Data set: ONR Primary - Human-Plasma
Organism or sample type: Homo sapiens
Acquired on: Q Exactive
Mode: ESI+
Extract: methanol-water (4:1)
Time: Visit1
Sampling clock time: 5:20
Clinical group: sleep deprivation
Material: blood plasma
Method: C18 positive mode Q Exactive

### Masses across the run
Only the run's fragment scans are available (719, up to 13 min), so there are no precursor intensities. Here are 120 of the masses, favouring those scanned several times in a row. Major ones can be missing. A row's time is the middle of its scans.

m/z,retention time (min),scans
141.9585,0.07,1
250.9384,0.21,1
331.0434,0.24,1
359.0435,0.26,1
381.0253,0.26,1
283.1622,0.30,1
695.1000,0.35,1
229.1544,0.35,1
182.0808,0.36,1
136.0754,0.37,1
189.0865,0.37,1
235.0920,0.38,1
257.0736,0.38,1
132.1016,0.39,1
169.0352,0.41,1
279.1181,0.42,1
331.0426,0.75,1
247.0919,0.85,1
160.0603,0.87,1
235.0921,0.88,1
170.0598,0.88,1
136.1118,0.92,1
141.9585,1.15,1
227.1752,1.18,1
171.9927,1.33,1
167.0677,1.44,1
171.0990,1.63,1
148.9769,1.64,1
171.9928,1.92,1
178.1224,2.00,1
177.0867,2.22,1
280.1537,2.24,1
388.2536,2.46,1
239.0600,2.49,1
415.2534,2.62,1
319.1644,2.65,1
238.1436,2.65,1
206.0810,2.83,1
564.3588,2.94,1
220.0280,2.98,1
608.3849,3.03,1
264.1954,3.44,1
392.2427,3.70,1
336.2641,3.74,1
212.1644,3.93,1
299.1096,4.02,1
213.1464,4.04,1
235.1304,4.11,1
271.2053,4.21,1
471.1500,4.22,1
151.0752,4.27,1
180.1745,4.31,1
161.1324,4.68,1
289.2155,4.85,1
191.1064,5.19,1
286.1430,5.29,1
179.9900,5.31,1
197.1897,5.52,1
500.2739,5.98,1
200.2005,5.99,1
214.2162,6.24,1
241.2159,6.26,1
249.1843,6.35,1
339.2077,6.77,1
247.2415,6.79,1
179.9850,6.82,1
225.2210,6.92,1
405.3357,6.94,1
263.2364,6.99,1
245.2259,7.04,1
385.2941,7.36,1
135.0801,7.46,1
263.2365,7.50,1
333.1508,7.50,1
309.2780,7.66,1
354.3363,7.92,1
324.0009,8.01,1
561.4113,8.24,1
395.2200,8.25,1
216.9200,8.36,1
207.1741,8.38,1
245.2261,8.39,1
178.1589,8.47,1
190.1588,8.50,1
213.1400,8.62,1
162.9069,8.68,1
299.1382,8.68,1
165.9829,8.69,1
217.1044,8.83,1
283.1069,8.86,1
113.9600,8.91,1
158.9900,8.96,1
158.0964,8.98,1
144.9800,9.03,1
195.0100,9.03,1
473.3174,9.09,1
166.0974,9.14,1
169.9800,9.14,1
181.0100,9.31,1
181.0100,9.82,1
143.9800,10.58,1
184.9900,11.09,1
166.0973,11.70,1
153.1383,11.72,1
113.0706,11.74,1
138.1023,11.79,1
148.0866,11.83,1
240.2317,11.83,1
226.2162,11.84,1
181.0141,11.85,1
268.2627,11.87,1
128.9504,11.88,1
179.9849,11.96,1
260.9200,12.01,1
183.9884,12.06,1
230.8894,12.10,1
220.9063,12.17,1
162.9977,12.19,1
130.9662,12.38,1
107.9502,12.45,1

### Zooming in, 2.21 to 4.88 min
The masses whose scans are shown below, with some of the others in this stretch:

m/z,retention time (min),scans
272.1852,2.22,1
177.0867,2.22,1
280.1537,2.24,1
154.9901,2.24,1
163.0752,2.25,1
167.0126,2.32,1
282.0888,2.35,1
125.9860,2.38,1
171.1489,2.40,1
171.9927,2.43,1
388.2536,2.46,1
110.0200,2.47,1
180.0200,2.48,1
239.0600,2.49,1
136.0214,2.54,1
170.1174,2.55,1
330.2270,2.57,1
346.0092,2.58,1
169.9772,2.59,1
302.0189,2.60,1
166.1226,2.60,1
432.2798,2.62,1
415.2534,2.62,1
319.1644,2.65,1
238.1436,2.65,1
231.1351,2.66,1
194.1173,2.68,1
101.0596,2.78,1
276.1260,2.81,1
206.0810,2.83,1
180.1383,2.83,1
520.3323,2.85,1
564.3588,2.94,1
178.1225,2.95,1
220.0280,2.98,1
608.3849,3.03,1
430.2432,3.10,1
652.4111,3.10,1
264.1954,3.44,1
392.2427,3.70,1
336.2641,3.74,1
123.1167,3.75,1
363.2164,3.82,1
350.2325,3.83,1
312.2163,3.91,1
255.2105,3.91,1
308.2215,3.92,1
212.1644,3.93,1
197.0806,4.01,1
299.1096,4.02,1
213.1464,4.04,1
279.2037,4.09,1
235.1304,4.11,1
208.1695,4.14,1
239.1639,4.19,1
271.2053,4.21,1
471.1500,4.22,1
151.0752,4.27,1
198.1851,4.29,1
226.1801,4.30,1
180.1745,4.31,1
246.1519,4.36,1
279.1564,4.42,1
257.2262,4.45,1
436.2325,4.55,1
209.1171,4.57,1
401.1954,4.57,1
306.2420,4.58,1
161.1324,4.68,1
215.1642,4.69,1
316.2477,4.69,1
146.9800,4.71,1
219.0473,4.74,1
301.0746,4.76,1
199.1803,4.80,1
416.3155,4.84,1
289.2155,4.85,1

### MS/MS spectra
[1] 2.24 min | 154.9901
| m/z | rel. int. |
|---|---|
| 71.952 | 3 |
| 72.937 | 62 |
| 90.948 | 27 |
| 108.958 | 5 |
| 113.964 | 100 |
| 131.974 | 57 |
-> Reads as inorganic or metal-containing ion.

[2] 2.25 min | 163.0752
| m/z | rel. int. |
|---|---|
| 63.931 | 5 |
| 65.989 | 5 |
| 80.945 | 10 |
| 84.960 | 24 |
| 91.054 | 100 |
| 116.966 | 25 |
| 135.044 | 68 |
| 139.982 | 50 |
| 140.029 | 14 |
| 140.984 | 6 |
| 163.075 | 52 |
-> Likely formula C10H10O2 ([M+H]+, ion C10H11O2+).
Peak assignments: 91.054: C7H7+; 135.044: C8H7O2+; 163.075: precursor
Possible structures for C10H10O2 [M+H]+ (probability): 3-methyl-2,3-dihydro-1-benzofuran-7-carbaldehyde, CC1COc2c(C=O)cccc21 0.09; 7-methyl-6,7-dihydrochromen-2-one, CC1C=c2oc(=O)ccc2=CC1 0.05; 3-phenylprop-1-enyl formate, O=COC=CCc1ccccc1 0.05; not listed 0.81

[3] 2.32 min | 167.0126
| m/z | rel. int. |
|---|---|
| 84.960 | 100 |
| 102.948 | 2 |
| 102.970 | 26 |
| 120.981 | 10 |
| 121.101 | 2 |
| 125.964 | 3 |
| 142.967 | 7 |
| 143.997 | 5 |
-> Reads as inorganic or metal-containing ion.

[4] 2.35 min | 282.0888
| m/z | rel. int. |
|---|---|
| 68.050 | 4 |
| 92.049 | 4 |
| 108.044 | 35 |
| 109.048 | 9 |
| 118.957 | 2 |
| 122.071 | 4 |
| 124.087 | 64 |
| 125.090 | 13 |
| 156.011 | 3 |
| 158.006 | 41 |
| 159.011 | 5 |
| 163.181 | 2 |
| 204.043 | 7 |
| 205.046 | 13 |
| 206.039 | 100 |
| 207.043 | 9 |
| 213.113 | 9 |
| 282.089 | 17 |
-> Fragments with one fitting formula: 124.087 C6H10N3+, 108.044 C6H6NO+. No confident formula. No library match.

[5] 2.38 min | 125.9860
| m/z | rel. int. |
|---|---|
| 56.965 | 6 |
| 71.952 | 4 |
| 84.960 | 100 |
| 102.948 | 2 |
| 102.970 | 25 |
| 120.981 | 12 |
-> Likely calcium adduct ion: CaC3H4NO2+.

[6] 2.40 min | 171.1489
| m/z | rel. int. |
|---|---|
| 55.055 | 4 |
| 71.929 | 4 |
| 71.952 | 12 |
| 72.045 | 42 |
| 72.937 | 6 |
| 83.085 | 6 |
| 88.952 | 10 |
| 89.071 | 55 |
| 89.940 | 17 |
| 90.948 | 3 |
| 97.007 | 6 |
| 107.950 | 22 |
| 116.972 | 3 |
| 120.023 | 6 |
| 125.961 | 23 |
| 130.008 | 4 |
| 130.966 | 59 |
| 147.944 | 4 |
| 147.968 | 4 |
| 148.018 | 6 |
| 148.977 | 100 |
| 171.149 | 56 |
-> Ion formula probably C9H19N2O+. Much of the strong signal is not assigned to this ion.

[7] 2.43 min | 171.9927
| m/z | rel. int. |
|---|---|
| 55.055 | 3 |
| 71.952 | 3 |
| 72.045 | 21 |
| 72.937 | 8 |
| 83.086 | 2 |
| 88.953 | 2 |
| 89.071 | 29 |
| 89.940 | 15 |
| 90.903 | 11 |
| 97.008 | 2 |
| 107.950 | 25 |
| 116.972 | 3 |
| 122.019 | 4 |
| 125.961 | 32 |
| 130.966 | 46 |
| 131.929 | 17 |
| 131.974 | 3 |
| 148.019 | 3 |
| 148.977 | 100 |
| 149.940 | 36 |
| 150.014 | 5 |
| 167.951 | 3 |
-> Reads as inorganic or metal-containing ion.

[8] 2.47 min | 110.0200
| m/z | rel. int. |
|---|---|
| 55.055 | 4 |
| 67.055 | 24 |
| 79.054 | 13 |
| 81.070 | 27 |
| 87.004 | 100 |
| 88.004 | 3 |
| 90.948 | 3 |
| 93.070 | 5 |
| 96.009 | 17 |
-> Reads as inorganic or metal-containing ion. A better scan would help confirm this.

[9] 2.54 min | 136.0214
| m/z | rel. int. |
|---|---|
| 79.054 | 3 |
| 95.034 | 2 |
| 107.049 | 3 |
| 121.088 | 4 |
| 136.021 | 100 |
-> Ion formula probably C7H6NS+.

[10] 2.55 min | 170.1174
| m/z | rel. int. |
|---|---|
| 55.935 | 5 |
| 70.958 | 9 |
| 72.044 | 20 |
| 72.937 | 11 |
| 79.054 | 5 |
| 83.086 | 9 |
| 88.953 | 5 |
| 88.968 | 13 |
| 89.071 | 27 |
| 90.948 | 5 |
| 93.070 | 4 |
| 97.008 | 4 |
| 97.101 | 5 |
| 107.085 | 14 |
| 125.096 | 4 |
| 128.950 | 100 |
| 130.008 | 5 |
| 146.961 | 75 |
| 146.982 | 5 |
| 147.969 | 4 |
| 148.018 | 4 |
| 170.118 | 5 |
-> Ion formula C9H16NO2+; adduct and structure open. Much of the strong signal is not assigned to this ion.

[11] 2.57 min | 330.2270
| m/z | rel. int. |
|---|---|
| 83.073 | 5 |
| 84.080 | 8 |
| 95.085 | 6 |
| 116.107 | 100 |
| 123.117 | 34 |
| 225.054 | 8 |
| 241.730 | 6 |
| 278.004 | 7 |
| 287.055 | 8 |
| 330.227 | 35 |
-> Ion formula probably C17H32NO5+.
Peak assignments: 84.080: C5H10N+; 95.085: C7H11+; 116.107: C6H14NO+; 123.117: C9H15+; 330.227: precursor

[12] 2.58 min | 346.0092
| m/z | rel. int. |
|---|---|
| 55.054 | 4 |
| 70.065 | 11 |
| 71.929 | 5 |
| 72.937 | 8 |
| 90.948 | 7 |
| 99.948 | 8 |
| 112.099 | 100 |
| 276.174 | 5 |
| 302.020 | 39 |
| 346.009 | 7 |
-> Neutral losses: CO2 to 302.020. Fragments with one fitting formula: 70.065 C4H8N+. No confident formula. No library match.

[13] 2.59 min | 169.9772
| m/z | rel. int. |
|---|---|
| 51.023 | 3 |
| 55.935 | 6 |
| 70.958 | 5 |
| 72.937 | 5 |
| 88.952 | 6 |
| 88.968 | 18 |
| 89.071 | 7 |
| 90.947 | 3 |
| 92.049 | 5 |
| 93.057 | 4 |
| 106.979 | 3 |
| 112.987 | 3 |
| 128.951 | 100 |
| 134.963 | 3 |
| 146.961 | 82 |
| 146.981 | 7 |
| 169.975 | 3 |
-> Reads as inorganic or metal-containing ion.

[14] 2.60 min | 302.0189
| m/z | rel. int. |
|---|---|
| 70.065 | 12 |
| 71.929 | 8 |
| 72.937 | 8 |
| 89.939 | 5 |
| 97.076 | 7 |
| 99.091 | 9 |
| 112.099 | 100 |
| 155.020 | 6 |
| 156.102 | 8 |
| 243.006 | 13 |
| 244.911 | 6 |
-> Fragments with one fitting formula: 99.091 C5H11N2+, 97.076 C5H9N2+, 70.065 C4H8N+. Tentative formulas, best first: C11H13ClN3OS2+, score 0.08. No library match.

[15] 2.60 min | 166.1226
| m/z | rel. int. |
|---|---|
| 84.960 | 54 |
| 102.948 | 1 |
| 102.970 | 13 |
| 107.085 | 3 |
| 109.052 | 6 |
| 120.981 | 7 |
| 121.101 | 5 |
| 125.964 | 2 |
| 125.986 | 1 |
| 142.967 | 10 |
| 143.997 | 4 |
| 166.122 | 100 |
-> Ion formula probably C10H16NO+.

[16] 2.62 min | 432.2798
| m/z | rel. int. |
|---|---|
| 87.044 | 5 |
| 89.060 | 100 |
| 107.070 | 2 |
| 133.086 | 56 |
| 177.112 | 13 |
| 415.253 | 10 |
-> Likely Nonaethylene glycol, OCCOCCOCCOCCOCCOCCOCCOCCOCCO (C18H38O10, [M+NH4]+). Likely class: Organooxygen compounds.
Peak assignments: 87.044: C4H7O2+; 89.060: C4H9O2+ from *CCOCCO; 133.086: C6H13O3+ from *CCOCCOCCO; 177.112: C8H17O4+ from *CCOCCOCCOCCO; 415.253: C18H39O10+
Possible structures for C18H38O10 [M+NH4]+ (probability): Nonaethylene glycol, OCCOCCOCCOCCOCCOCCOCCOCCOCCO 0.88; not listed 0.12

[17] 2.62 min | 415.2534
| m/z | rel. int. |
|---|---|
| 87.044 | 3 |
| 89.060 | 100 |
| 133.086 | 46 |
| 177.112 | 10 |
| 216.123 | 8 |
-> Appears at about the same time as scan 16, and the two masses fit one molecule, C18H38O10, as [M+NH4]+ there and [M+H]+ here. Best structure, with high confidence: Nonaethylene glycol, OCCOCCOCCOCCOCCOCCOCCOCCOCCO (C18H38O10, [M+H]+). Likely class: Organooxygen compounds.
Peak assignments: 89.060: C4H9O2+ from *CCOCCO; 133.086: C6H13O3+ from *CCOCCOCCO; 177.112: C8H17O4+ from *CCOCCOCCOCCO
Possible structures for C18H38O10 [M+H]+ (probability): Nonaethylene glycol, OCCOCCOCCOCCOCCOCCOCCOCCOCCO 0.92; not listed 0.08

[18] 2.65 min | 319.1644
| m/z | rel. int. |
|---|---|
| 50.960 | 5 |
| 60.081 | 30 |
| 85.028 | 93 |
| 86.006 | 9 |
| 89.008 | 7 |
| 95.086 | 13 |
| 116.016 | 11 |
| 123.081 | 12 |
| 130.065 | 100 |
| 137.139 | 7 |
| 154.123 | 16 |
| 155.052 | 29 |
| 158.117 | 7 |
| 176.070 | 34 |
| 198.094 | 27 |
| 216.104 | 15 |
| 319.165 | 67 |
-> [M+H]+ of C17H22N2O4; best candidate, uncertain: C[N+](C)(C)CC(CC(=O)[O-])OC(=O)Cc1c[nH]c2ccccc12.
Peak assignments: 60.081: C3H10N+; 85.028: C4H5O2+; 95.086: C7H11+; 123.081: C8H11O+; 130.065: C9H8N+; 154.123: C9H16NO+; 158.117: C8H16NO2+; 176.070: C10H10NO2+; 319.165: precursor
Possible structures for C17H22N2O4 [M+H]+ (probability): C[N+](C)(C)CC(CC(=O)[O-])OC(=O)Cc1c[nH]c2ccccc12 0.61; C[N+](C)(C)CC(CC(=O)[O-])OC(=O)Cn1ccc2ccccc21 (in silico) 0.03; not listed 0.36

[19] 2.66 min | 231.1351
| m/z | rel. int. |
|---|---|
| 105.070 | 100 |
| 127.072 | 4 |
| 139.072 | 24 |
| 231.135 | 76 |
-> [M+H]+ of C11H14N6; best candidate, uncertain: 2-N-[(2-methylphenyl)methyl]-1,3,5-triazine-2,4,6-triamine, Cc1ccccc1CNc1nc(N)nc(N)n1. Likely class: Benzene and substituted derivatives.
Possible structures for C11H14N6 [M+H]+ (probability): 2-N-[(2-methylphenyl)methyl]-1,3,5-triazine-2,4,6-triamine, Cc1ccccc1CNc1nc(N)nc(N)n1 0.51; 2-N-[(4-methylphenyl)methyl]-1,3,5-triazine-2,4,6-triamine, Cc1ccc(CNc2nc(N)nc(N)n2)cc1 0.04; not listed 0.45

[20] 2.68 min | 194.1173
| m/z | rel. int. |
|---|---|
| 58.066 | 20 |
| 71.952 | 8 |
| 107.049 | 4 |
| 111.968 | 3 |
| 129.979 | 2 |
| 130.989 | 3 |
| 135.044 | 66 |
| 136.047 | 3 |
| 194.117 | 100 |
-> Tentatively (4-carboxyphenyl)methyl-trimethylazanium, C[N+](C)(C)Cc1ccc(C(=O)O)cc1 or a related isomer (C11H16NO2, [M]+).
Peak assignments: 58.066: C3H8N+; 107.049: C7H7O+; 135.044: C8H7O2+; 194.117: precursor
Possible structures for C11H16NO2 [M]+ (probability): (4-carboxyphenyl)methyl-trimethylazanium, C[N+](C)(C)Cc1ccc(C(=O)O)cc1 0.39; (3-carboxyphenyl)methyl-trimethylazanium, C[N+](C)(C)Cc1cccc(C(=O)O)c1 0.06; not listed 0.55

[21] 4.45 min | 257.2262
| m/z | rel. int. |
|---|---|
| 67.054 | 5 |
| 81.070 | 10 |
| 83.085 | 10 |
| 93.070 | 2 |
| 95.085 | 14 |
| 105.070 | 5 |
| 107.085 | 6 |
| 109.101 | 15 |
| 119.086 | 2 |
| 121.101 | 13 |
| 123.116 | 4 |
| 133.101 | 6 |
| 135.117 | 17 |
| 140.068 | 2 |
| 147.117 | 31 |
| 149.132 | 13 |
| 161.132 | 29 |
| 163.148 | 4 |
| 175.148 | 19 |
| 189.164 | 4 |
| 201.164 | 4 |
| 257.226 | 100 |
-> Ion formula C19H29+; adduct and structure open. Likely class: Steroids and steroid derivatives.
Peak assignments: 67.054: C5H7+; 81.070: C6H9+; 83.085: C6H11+; 93.070: C7H9+; 95.085: C7H11+; 105.070: C8H9+; 107.085: C8H11+; 109.101: C8H13+; 119.086: C9H11+; 121.101: C9H13+; 123.116: C9H15+; 133.101: C10H13+; 135.117: C10H15+; 147.117: C11H15+; 149.132: C11H17+; 161.132: C12H17+; 163.148: C12H19+; 175.148: C13H19+; 189.164: C14H21+; 201.164: C15H21+; 257.226: precursor
Possible structures (probability): Androstane-3,17-diol, CC12CCC3C(CCC4CC(O)CCC43C)C1CCC2O as [M+H-2H2O]+ 0.17; CC12CCCC1C1CC=C3CC(O)CCC3(C)C1CC2 as [M+H-H2O]+ 0.09; CC12CCCC=C1CCC1C2CCC2(C)C(O)CCC12 as [M+H-H2O]+ 0.09; not listed 0.65

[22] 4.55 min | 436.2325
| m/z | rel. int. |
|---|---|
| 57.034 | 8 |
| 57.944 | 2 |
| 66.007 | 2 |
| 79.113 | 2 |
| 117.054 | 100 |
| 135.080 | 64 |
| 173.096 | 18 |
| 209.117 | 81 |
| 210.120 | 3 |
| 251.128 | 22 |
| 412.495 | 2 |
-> Likely formula C23H30O7 ([M+NH4]+, ion C23H34NO7+). Likely class: Benzene and substituted derivatives.
Peak assignments: 57.034: C3H5O+; 117.054: C5H9O3+; 135.080: C9H11O+; 173.096: C12H13O+; 209.117: C12H17O3+; 251.128: C14H19O4+
Possible structures for C23H30O7 [M+NH4]+ (probability): CC(=O)OCC(O)COc1ccc(C(C)(C)c2ccc(OCC(O)CO)cc2)cc1 (in silico) 0.20; CC(=O)OC(CO)COc1ccc(C(C)(C)c2ccc(OCC(O)CO)cc2)cc1 (in silico) 0.04; not listed 0.76

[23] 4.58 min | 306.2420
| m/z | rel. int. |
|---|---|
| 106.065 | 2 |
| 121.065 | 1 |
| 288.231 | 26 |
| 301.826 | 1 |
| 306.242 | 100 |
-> Ion formula C19H32NO2+; adduct and structure open.
Peak assignments: 106.065: C7H8N+; 121.065: C8H9O+; 288.231: C19H30NO+; 306.242: precursor

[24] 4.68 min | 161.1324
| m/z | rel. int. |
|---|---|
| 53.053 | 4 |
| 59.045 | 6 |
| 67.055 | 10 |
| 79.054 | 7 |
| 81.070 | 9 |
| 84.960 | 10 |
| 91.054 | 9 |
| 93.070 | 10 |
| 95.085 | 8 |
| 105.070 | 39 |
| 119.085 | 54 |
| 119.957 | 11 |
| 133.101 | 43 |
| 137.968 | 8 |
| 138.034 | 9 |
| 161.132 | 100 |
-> Ion formula C12H17+; adduct and structure open.
Peak assignments: 67.055: C5H7+; 79.054: C6H7+; 81.070: C6H9+; 91.054: C7H7+; 93.070: C7H9+; 95.085: C7H11+; 105.070: C8H9+; 119.085: C9H11+; 133.101: C10H13+; 161.132: precursor
Possible structures for C12H18O [M+H-H2O]+ (probability): CC1(C)C2CC=C(C3(O)CC3)C1C2 0.10; 2-ethenyl-6-ethylidenebicyclo[2.2.2]octan-2-ol, C=CC1(O)CC2CCC1C(=CC)C2 0.08; not listed 0.82

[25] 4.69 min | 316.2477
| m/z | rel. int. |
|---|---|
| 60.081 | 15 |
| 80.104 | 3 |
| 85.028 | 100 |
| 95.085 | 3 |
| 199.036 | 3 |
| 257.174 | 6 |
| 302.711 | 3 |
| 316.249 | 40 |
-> acylcarnitine; CAR 10:0; C17H33NO4; [M+H]+.
Peak assignments: 60.081: C3H10N+; 85.028: C4H5O2+; 257.174: C14H25O4+; 316.249: precursor

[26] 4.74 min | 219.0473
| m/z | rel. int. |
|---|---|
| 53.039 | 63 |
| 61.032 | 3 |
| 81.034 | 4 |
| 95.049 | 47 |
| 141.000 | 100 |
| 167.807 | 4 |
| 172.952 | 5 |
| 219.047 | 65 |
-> Best structure, with high confidence: Diphenylsulfone, O=S(=O)(c1ccccc1)c1ccccc1 (C12H10O2S, [M+H]+). Likely class: Benzene and substituted derivatives.
Peak assignments: 53.039: C4H5+; 81.034: C5H5O+; 95.049: C6H7O+; 141.000: C6H5O2S+ from *S(=O)(=O)c1ccccc1; 219.047: precursor
Possible structures for C12H10O2S [M+H]+ (probability): Diphenylsulfone, O=S(=O)(c1ccccc1)c1ccccc1 0.97; not listed 0.03

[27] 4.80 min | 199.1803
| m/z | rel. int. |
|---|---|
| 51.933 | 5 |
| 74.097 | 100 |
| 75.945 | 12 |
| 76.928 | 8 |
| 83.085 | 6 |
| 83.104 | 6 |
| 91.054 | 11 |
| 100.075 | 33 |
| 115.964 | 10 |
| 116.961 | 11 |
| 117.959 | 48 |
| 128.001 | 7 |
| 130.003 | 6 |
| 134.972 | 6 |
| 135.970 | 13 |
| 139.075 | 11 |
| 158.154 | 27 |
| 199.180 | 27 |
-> Likely formula C11H22N2O ([M+H]+, ion C11H23N2O+). Likely class: Organic carbonic acids and derivatives.
Peak assignments: 74.097: C4H12N+; 83.085: C6H11+; 91.054: C7H7+; 100.075: C5H10NO+; 158.154: C9H20NO+; 199.180: precursor
Possible structures for C11H22N2O [M+H]+ (probability): 3-cyclohexyl-1,1-diethylurea, CCN(CC)C(=O)NC1CCCCC1 0.38; not listed 0.62

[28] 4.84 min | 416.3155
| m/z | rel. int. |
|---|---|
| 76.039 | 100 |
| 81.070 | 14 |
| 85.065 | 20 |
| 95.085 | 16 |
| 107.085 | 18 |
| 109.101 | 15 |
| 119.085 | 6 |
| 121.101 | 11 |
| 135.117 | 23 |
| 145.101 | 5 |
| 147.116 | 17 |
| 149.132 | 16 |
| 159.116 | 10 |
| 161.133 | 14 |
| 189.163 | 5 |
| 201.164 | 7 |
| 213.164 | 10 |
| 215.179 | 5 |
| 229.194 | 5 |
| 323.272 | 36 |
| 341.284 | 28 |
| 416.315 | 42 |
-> Ion formula C26H42NO3+; adduct and structure open. Likely class: Steroids and steroid derivatives.
Peak assignments: 76.039: C2H6NO2+; 81.070: C6H9+; 85.065: C5H9O+; 95.085: C7H11+; 107.085: C8H11+; 109.101: C8H13+; 119.085: C9H11+; 121.101: C9H13+; 135.117: C10H15+; 145.101: C11H13+; 147.116: C11H15+; 149.132: C11H17+; 159.116: C12H15+; 161.133: C12H17+; 189.163: C14H21+; 201.164: C15H21+; 213.164: C16H21+; 215.179: C16H23+; 229.194: C17H25+; 323.272: C24H35+; 341.284: C24H37O+; 416.315: precursor

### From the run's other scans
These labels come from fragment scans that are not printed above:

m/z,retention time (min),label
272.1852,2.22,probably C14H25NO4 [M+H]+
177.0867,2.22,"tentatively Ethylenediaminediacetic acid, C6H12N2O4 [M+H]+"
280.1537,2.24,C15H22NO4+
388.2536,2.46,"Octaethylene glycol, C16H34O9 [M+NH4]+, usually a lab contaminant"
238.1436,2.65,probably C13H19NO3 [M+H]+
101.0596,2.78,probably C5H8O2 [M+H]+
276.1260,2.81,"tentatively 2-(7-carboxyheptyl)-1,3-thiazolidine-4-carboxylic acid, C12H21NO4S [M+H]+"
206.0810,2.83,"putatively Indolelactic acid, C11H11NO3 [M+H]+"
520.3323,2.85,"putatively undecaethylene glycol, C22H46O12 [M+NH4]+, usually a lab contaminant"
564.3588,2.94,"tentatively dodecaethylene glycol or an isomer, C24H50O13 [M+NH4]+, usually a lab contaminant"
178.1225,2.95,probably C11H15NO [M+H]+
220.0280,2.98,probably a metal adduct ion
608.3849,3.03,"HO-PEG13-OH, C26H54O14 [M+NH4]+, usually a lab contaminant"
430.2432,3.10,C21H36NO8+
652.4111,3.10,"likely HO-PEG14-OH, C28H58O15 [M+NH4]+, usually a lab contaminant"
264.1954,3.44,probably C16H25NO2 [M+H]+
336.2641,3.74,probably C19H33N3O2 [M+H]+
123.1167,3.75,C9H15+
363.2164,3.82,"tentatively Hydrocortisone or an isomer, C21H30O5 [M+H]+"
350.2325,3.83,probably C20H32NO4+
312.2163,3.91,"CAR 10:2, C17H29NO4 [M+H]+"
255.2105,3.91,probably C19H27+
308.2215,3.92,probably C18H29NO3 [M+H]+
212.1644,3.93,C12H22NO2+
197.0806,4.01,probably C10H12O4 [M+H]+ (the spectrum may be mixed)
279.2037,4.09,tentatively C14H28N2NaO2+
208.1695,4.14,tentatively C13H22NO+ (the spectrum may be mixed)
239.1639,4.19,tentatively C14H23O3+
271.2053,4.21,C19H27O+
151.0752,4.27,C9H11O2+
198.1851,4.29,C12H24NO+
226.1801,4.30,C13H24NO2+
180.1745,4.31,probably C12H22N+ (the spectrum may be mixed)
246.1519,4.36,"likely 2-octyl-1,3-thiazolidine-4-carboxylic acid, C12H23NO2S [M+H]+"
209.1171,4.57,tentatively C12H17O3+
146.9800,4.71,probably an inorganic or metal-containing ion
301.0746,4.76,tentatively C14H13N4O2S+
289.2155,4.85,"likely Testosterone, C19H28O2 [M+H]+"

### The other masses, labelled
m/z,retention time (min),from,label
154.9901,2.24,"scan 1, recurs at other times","probably an inorganic or metal-containing ion (perhaps background, or a peak's tail)"
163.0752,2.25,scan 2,probably C10H10O2 [M+H]+
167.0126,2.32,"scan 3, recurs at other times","probably an inorganic or metal-containing ion (perhaps background, or a peak's tail)"
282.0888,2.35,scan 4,unassigned
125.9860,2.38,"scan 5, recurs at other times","probably a calcium adduct ion (perhaps background, or a peak's tail)"
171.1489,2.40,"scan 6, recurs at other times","tentatively C9H19N2O+ (the spectrum may be mixed) (perhaps background, or a peak's tail)"
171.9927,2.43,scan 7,probably an inorganic or metal-containing ion
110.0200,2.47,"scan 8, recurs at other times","probably an inorganic or metal-containing ion (perhaps background, or a peak's tail)"
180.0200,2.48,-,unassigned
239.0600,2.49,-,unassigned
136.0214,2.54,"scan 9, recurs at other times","tentatively C7H6NS+ (perhaps background, or a peak's tail)"
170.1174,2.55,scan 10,probably C9H16NO2+ (the spectrum may be mixed)
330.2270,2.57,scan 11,tentatively C17H32NO5+
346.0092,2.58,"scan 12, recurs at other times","unassigned (perhaps background, or a peak's tail)"
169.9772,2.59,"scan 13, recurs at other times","probably an inorganic or metal-containing ion (perhaps background, or a peak's tail)"
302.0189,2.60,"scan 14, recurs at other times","unassigned (perhaps background, or a peak's tail)"
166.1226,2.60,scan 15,tentatively C10H16NO+
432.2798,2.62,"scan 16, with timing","probably [M+NH4]+ of the molecule that gives 415.2534 (Nonaethylene glycol), usually a lab contaminant"
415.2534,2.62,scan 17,"Nonaethylene glycol, C18H38O10 [M+H]+, usually a lab contaminant"
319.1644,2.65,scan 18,"tentatively C[N+](C)(C)CC(CC(=O)[O-])OC(=O)Cc1c[nH]c2ccccc12, C17H22N2O4 [M+H]+"
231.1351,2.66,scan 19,"tentatively 2-N-[(2-methylphenyl)methyl]-1,3,5-triazine-2,4,6-triamine, C11H14N6 [M+H]+"
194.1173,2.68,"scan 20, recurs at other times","tentatively (4-carboxyphenyl)methyl-trimethylazanium or an isomer, C11H16NO2 [M]+, usually a lab contaminant (perhaps background, or a peak's tail)"
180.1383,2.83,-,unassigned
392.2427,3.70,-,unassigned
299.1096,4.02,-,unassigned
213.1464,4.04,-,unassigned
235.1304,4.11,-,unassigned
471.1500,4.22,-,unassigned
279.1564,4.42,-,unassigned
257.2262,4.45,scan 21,C19H29+
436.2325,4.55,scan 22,probably C23H30O7 [M+NH4]+
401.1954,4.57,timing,probably [M+H-H2O]+ of the molecule that gives 436.2325 (C23H30O7)
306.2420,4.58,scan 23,C19H32NO2+
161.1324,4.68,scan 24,C12H17+
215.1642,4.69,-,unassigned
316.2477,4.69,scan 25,"CAR 10:0, C17H33NO4 [M+H]+"
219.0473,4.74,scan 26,"Diphenylsulfone, C12H10O2S [M+H]+, usually a lab contaminant"
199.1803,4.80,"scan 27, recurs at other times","probably C11H22N2O [M+H]+ (perhaps background, or a peak's tail)"
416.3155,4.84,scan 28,C26H42NO3+

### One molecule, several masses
- At 2.62 min, 2 masses probably come from one molecule, Nonaethylene glycol (C18H38O10), usually a lab contaminant: 415.2534 [M+H]+ and 432.2798 [M+NH4]+.
- At 4.55 min, 2 masses probably come from one molecule, C23H30O7: 436.2325 [M+NH4]+ and 401.1954 [M+H-H2O]+.